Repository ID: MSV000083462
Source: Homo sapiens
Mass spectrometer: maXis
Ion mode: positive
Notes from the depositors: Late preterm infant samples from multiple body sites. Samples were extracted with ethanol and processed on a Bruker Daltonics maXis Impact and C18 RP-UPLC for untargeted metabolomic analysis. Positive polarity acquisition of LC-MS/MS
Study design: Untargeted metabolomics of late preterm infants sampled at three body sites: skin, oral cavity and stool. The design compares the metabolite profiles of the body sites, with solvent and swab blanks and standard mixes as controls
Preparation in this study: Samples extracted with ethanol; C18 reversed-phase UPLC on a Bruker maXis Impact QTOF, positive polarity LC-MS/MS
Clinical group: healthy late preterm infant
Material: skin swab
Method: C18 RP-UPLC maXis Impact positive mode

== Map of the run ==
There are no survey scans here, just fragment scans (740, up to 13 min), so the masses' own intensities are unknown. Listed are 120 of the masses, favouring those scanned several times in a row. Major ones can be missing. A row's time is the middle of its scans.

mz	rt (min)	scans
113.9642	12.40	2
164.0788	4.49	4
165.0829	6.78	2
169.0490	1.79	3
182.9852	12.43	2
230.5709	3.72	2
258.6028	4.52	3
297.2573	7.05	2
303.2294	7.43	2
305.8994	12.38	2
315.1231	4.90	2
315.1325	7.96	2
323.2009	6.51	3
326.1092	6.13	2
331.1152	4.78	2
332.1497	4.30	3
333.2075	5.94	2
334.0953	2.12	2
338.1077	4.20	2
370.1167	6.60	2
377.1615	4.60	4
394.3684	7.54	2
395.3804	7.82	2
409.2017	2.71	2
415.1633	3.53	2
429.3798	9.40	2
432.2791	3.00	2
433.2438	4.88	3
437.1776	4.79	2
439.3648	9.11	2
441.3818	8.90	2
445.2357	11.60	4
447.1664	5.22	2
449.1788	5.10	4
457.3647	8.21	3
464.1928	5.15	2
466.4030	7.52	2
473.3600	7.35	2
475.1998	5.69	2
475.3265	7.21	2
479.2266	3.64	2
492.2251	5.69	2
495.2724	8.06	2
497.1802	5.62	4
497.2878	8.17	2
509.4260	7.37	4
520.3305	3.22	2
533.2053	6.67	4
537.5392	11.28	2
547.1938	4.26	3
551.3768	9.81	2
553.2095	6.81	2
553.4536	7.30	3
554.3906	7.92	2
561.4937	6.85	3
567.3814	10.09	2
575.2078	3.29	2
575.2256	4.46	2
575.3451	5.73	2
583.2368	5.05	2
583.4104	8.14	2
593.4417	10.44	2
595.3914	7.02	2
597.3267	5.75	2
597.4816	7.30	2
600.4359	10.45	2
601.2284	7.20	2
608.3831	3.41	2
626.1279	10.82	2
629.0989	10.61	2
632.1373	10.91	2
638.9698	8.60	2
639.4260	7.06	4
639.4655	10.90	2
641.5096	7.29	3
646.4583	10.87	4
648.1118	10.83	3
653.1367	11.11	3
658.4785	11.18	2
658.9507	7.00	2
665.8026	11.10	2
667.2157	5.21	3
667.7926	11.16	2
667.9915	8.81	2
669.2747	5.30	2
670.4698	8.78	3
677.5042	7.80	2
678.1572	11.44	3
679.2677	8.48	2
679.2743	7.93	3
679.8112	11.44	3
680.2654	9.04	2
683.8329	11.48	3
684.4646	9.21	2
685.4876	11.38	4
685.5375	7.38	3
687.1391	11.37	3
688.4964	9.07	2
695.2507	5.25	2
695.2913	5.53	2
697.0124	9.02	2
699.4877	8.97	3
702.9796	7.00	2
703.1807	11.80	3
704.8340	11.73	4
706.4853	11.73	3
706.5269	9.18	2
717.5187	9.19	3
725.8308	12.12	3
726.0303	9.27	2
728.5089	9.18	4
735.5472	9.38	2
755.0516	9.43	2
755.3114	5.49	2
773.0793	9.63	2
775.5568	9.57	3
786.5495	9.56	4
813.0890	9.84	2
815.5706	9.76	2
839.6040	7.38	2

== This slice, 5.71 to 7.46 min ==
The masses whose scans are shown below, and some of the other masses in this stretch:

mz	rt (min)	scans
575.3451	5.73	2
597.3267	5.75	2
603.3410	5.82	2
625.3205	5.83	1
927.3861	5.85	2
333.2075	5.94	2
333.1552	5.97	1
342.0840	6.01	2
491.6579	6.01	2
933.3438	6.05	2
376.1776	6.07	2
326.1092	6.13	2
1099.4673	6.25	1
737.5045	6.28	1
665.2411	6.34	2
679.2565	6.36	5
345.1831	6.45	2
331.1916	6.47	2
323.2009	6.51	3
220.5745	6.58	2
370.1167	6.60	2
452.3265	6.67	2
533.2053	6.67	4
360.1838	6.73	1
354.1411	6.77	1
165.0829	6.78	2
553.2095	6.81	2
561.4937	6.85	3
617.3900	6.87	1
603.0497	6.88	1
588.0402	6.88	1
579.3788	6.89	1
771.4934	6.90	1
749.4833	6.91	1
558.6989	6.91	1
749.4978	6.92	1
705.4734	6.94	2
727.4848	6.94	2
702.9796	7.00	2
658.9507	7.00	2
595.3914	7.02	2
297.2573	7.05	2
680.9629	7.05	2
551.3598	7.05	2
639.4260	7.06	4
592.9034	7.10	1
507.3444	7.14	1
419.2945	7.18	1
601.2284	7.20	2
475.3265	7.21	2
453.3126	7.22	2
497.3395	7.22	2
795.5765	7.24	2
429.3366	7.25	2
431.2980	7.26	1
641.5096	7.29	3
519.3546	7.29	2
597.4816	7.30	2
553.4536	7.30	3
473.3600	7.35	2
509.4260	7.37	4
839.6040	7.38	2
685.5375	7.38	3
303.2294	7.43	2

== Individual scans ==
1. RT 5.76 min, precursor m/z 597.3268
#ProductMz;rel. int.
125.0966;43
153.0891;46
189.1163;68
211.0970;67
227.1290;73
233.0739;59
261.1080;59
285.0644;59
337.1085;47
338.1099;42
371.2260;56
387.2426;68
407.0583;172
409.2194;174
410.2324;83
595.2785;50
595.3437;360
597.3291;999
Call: Tentative composition C29H50NaO11+. Confidence 0.63.
Fragment ions:
- 125.0966 C8H13O+
- 153.0891 C7H14NaO2+
- 227.1290 C12H19O4+
- 261.1080 C13H18NaO4+
- 285.0644 C12H13O8+
- 337.1085 C11H22NaO10+
- 371.2260 C16H35O9+
- 387.2426 C20H35O7+
- 597.3291 precursor

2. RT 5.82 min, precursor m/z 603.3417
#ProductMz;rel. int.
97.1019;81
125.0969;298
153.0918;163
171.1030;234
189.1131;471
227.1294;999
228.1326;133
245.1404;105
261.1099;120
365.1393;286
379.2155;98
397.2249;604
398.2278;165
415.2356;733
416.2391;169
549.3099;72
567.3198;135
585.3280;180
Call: Tentative composition C30H51O12+.
Fragment ions:
- 97.1019 C7H13+
- 125.0969 C8H13O+
- 153.0918 C9H13O2+
- 171.1030 C9H15O3+
- 189.1131 C9H17O4+
- 227.1294 C12H19O4+
- 245.1404 C12H21O5+
- 261.1099 C15H17O4+
- 379.2155 C21H31O6+
- 397.2249 C21H33O7+
- 415.2356 C21H35O8+
- 549.3099 C30H45O9+ (loss of 3 H2O)
- 567.3198 C30H47O10+ (loss of 2 H2O)
- 585.3280 C30H49O11+ (loss of H2O)

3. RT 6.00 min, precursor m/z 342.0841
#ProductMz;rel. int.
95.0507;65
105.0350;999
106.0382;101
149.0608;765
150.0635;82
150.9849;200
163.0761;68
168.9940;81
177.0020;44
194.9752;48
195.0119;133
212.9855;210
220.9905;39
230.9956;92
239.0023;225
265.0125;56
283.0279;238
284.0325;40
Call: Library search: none. Ranked ion formulas (unconfirmed): C13H17N3O6P+ 0.14.

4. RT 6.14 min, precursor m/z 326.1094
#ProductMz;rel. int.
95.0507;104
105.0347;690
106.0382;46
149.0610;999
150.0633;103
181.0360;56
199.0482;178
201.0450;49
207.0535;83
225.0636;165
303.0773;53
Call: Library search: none. No confident formula.

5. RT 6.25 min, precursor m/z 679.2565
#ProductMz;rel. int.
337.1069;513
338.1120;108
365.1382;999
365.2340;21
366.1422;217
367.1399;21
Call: C38H40NaO10+; most likely C19H20O5 as [2M+Na]+. No structure assigned. This ion alone may not settle the call. Confidence 0.71.

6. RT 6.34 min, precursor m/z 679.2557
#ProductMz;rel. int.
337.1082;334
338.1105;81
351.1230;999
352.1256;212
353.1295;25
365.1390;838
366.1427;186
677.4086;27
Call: Tentative composition C38H40NaO10+. Confidence 0.60.

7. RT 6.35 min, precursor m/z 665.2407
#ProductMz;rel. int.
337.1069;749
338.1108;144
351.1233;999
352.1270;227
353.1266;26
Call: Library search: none. Ranked ion formulas (unconfirmed): C39H37O10+ 0.19; C30H42NaO15+ 0.10.

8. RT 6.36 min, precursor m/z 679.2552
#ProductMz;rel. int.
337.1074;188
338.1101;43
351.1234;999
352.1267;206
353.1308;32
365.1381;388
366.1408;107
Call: Tentative composition C38H40NaO10+. Confidence 0.60.

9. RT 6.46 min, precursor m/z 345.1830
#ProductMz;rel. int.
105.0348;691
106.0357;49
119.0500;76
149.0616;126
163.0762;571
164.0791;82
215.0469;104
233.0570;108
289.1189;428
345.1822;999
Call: C15H31NaO5P+; most likely C15H31O5P as [M+Na]+. No structure assigned. Confidence 0.71. Likely class: Organic phosphonic acids and derivatives. This scan alone may not settle the call.
Fragment ions:
- 105.0348 C7H5O+
- 119.0500 C8H7O+
- 149.0616 C9H9O2+
- 163.0762 C10H11O2+
- 215.0469 C7H13NaO4P+
- 233.0570 C7H15NaO5P+
- 289.1189 C11H23NaO5P+ (loss of C4H8)
- 345.1822 precursor
Chance of each structure for C15H31O5P [M+Na]+:
- butyl 3-dibutoxyphosphorylpropanoate, CCCCOC(=O)CCP(=O)(OCCCC)OCCCC (0.33)
- butyl 2-dibutoxyphosphorylpropanoate, CCCCOC(=O)C(C)P(=O)(OCCCC)OCCCC (0.05)
- other (0.62)

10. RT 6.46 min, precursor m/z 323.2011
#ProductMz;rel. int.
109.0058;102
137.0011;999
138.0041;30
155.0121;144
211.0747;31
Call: Elutes with scan 9, and together they fit one molecule, C15H31O5P, as [M+Na]+ there and [M+H]+ here. [M+H]+ of C15H31O5P, probably butyl 3-dibutoxyphosphorylpropanoate, CCCCOC(=O)CCP(=O)(OCCCC)OCCCC. Confidence 0.72. Likely class: Organic phosphonic acids and derivatives.
Fragment ions:
- 109.0058 C2H6O3P+
- 137.0011 C3H6O4P+
Chance of each structure for C15H31O5P [M+H]+:
- butyl 3-dibutoxyphosphorylpropanoate, CCCCOC(=O)CCP(=O)(OCCCC)OCCCC (0.72)
- other (0.28)

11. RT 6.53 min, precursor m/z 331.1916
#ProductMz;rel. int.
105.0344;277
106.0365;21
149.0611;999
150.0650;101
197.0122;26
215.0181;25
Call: [M+Na]+ of C18H28O4; best candidate, uncertain: 2-(2-heptoxyethoxy)ethyl benzoate, CCCCCCCOCCOCCOC(=O)c1ccccc1. Confidence 0.58.
Fragment ions:
- 105.0344 C7H5O+
- 149.0611 C9H9O2+
Chance of each structure for C18H28O4 [M+Na]+:
- 2-(2-heptoxyethoxy)ethyl benzoate, CCCCCCCOCCOCCOC(=O)c1ccccc1 (0.58)
- other (0.42)

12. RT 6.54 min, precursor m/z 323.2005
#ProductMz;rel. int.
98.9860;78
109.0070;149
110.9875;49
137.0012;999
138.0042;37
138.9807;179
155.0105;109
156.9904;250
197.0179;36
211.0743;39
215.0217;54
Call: Comes out with scan 9, and the two masses fit one molecule, C15H31O5P, as [M+Na]+ there and [M+H]+ here. The ion is then C15H32O5P+.
Fragment ions:
- 98.9860 H4O4P+
- 109.0070 C2H6O3P+
- 137.0012 C3H6O4P+
- 138.9807 C2H4O5P+
- 155.0105 C3H8O5P+
Chance of each structure for C15H31O5P [M+H]+:
- butyl 3-dibutoxyphosphorylpropanoate, CCCCOC(=O)CCP(=O)(OCCCC)OCCCC (0.35)
- butyl 2-dibutoxyphosphorylpropanoate, CCCCOC(=O)C(C)P(=O)(OCCCC)OCCCC (0.07)
- other (0.58)

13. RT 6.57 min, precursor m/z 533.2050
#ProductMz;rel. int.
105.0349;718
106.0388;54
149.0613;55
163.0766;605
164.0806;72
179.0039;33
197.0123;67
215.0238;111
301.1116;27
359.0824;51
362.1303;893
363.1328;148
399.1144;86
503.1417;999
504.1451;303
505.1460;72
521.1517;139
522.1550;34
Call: Tentative composition C26H26FN8O4+. This spectrum alone may not be enough to confirm it. Confidence 0.55.
Chance of each structure for C26H25FN8O4 [M+H]+:
- C#CCN(Cc1cc2c(=O)[nH]c(C)nc2cc1C)c1ccc(C(=O)NC(CCc2nn[nH]n2)C(=O)O)c(F)c1 (0.36)
- other (0.64)

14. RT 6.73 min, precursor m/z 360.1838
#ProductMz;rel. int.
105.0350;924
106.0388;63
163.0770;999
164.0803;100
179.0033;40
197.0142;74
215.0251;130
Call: Tentative composition C20H26NO5+. This ion alone may not settle the call. Confidence 0.69.
Fragment ions:
- 105.0350 C7H5O+
- 163.0770 C10H11O2+

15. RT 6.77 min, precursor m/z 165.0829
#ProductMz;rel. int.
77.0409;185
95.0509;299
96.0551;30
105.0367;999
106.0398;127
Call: Tentative composition C10H11O2+. The selected precursor is its M+2 isotope peak.

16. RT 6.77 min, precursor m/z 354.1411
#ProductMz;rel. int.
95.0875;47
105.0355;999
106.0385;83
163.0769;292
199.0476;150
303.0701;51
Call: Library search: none. No confident formula.

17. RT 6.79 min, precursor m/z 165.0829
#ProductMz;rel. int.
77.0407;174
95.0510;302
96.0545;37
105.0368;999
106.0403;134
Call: Tentative composition C10H11O2+. The selected precursor is its M+2 isotope peak.

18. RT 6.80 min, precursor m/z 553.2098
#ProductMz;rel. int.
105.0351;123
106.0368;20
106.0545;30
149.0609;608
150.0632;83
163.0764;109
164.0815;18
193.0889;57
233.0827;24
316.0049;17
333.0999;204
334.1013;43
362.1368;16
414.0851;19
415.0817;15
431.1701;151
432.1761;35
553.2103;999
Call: C28H34NaO10+; most likely C28H34O10 as [M+Na]+. No structure assigned. Confidence 0.75.
Fragment ions:
- 105.0351 C7H5O+
- 149.0609 C9H9O2+
- 163.0764 C10H11O2+
- 333.0999 C17H17O7+
- 553.2103 precursor

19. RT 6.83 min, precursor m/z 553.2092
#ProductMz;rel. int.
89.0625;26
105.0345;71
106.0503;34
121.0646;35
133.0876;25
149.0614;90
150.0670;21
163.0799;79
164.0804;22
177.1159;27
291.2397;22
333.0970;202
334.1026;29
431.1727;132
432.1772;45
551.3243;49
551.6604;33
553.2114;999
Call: C28H34NaO10+; most likely C28H34O10 as [M+Na]+. No structure assigned. Confidence 0.71.
Fragment ions:
- 105.0345 C7H5O+
- 121.0646 C8H9O+
- 133.0876 C6H13O3+
- 149.0614 C9H9O2+
- 553.2114 precursor
Chance of each structure for C28H34O10 [M+Na]+:
- bis[2-(2-benzoyloxyethoxy)ethyl] hexanedioate, O=C(CCCCC(=O)OCCOCCOC(=O)c1ccccc1)OCCOCCOC(=O)c1ccccc1 (0.07)
- O=C(CCC(=O)OCCOCCOC(=O)c1ccccc1)OCCCOCCCOC(=O)c1ccccc1 (in silico) (0.04)
- other (0.89)

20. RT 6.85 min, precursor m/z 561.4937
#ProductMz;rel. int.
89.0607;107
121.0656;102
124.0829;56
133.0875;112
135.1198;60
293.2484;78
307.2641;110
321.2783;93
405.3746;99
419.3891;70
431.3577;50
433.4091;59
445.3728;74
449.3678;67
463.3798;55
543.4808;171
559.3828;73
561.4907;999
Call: Composition C36H65O4+; not identified further. This scan alone may not settle the call. Confidence 0.96.
Fragment ions:
- 121.0656 C8H9O+
- 293.2484 C19H33O2+
- 307.2641 C20H35O2+
- 321.2783 C21H37O2+
- 405.3746 C27H49O2+
- 419.3891 C28H51O2+
- 431.3577 C28H47O3+
- 433.4091 C29H53O2+
- 445.3728 C29H49O3+
- 449.3678 C28H49O4+
- 463.3798 C29H51O4+ (loss of C7H14)
- 543.4808 C36H63O3+ (loss of H2O)
- 561.4907 precursor

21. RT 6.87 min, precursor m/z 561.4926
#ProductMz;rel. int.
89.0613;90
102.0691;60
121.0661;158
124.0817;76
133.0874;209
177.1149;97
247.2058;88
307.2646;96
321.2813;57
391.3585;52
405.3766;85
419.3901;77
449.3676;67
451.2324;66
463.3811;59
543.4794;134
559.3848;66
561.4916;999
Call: Composition C36H65O4+; not identified further. This scan alone may not settle the call. Confidence 0.97.
Fragment ions:
- 121.0661 C8H9O+
- 247.2058 C17H27O+
- 307.2646 C20H35O2+
- 321.2813 C21H37O2+
- 391.3585 C26H47O2+
- 405.3766 C27H49O2+
- 419.3901 C28H51O2+
- 449.3676 C28H49O4+
- 463.3811 C29H51O4+ (loss of C7H14)
- 543.4794 C36H63O3+ (loss of H2O)
- 561.4916 precursor

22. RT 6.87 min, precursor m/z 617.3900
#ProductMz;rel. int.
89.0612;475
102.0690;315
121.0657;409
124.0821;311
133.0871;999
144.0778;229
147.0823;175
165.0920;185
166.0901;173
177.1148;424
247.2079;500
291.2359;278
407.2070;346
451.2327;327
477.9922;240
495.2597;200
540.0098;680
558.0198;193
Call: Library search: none. No confident formula. Low-mass fragments fit 89.0612 C4H9O2+. Commonly read as 89.0612 (polyethylene glycol unit), though other structures fit.

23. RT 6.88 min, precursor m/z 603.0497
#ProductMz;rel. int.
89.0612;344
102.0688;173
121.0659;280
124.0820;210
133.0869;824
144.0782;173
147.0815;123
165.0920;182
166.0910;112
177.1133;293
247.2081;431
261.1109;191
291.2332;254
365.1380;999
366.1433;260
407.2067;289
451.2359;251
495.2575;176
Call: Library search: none. No confident formula. Low-mass fragments fit 89.0612 C4H9O2+. Commonly read as 89.0612 (polyethylene glycol unit), though other structures fit.

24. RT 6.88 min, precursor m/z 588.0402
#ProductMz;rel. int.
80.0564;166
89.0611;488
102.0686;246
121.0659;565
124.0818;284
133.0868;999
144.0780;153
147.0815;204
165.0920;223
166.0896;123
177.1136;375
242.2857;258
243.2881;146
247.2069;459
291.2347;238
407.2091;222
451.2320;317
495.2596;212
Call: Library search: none. No confident formula. Low-mass fragments fit 89.0611 C4H9O2+. Commonly read as 89.0611 (polyethylene glycol unit), though other structures fit.

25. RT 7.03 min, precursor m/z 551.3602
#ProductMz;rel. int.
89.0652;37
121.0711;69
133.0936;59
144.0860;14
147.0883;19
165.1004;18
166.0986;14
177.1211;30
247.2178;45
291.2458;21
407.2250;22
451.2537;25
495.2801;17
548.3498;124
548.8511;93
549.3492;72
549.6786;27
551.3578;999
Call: Tentative composition C29H52NaO8+. This ion alone may not settle the call.

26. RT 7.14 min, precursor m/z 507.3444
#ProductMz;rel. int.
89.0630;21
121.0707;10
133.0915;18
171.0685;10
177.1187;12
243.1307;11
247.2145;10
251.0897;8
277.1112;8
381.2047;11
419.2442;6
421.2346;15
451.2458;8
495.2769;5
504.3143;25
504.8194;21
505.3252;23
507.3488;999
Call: Tentative composition C26H52O7P+. This ion alone may not settle the call.

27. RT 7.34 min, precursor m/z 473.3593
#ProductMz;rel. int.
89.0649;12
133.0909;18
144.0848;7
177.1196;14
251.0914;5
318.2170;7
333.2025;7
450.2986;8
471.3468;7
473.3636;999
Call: Tentative composition C30H49O4+. This scan alone may not settle the call.

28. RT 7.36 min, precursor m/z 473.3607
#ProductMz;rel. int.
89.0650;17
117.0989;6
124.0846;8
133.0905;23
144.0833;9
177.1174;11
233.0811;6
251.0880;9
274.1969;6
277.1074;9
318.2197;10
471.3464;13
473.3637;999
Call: Tentative composition C30H49O4+. This scan alone may not settle the call.

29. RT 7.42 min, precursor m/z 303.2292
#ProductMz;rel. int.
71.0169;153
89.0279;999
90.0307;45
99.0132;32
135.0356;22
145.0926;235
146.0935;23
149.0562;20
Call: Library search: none. Ranked ion formulas (unconfirmed): C15H31N2O4+ 0.08.

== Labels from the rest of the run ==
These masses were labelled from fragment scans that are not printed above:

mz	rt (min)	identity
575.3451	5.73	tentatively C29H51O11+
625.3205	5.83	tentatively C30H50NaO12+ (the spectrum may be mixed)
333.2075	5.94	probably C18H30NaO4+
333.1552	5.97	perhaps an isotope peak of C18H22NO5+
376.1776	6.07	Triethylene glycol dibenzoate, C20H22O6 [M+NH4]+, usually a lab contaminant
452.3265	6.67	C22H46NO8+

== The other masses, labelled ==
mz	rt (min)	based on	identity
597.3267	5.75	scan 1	tentatively C29H50NaO11+
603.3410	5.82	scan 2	tentatively C30H51O12+
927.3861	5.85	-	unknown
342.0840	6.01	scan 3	unknown
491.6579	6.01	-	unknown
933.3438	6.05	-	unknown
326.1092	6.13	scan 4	unknown
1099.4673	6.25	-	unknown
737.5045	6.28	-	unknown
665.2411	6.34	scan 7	unknown
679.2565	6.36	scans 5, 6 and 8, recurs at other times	probably C19H20O5 [2M+Na]+ (perhaps background, or a peak's tail)
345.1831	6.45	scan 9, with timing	probably [M+Na]+ of the molecule that gives 323.2009 (likely butyl 3-dibutoxyphosphorylpropanoate), usually a lab contaminant
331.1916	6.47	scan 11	tentatively 2-(2-heptoxyethoxy)ethyl benzoate, C18H28O4 [M+Na]+, usually a lab contaminant
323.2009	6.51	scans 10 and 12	likely butyl 3-dibutoxyphosphorylpropanoate, C15H31O5P [M+H]+, usually a lab contaminant
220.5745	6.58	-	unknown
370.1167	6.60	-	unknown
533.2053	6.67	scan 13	tentatively C26H26FN8O4+
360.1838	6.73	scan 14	tentatively C20H26NO5+
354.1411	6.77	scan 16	unknown
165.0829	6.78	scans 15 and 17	perhaps an isotope peak of C10H11O2+
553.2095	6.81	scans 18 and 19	probably C28H34O10 [M+Na]+
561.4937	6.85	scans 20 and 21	probably C36H65O4+
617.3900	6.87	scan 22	unknown
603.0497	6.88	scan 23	unknown
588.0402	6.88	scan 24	unknown
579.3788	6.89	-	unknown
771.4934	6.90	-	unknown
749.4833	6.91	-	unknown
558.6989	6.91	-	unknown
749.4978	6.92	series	likely a PEG-type polymer or detergent, in a series with steps of C2H4O
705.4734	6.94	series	likely a PEG-type polymer or detergent, in a series with steps of C2H4O
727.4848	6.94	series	likely a PEG-type polymer or detergent, in a series with steps of C2H4O
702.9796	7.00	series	likely a PEG-type polymer or detergent, in a series with steps of C2H4O
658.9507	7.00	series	likely a PEG-type polymer or detergent, in a series with steps of C2H4O
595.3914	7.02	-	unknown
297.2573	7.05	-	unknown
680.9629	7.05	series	likely a PEG-type polymer or detergent, in a series with steps of C2H4O
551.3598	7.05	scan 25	tentatively C29H52NaO8+
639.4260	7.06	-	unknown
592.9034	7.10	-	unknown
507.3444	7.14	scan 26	tentatively C26H52O7P+
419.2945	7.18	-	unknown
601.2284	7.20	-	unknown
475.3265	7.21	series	likely a PEG-type polymer or detergent, in a series with steps of C2H4O
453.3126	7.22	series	likely a PEG-type polymer or detergent, in a series with steps of C2H4O
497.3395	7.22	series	likely a PEG-type polymer or detergent, in a series with steps of C2H4O
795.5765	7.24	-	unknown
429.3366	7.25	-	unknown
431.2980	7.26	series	likely a PEG-type polymer or detergent, in a series with steps of C2H4O
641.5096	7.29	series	likely a PEG-type polymer or detergent, in a series with steps of C2H4O
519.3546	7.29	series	likely a PEG-type polymer or detergent, in a series with steps of C2H4O
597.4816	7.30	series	likely a PEG-type polymer or detergent, in a series with steps of C2H4O
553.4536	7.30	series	likely a PEG-type polymer or detergent, in a series with steps of C2H4O
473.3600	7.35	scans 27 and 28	tentatively C30H49O4+
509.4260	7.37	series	likely a PEG-type polymer or detergent, in a series with steps of C2H4O
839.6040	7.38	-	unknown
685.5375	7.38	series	likely a PEG-type polymer or detergent, in a series with steps of C2H4O
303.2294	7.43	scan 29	unknown

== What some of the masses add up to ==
- At 6.51 min, 2 masses probably come from one molecule, likely butyl 3-dibutoxyphosphorylpropanoate (C15H31O5P), usually a lab contaminant: 323.2009 [M+H]+ and 345.1831 [M+Na]+.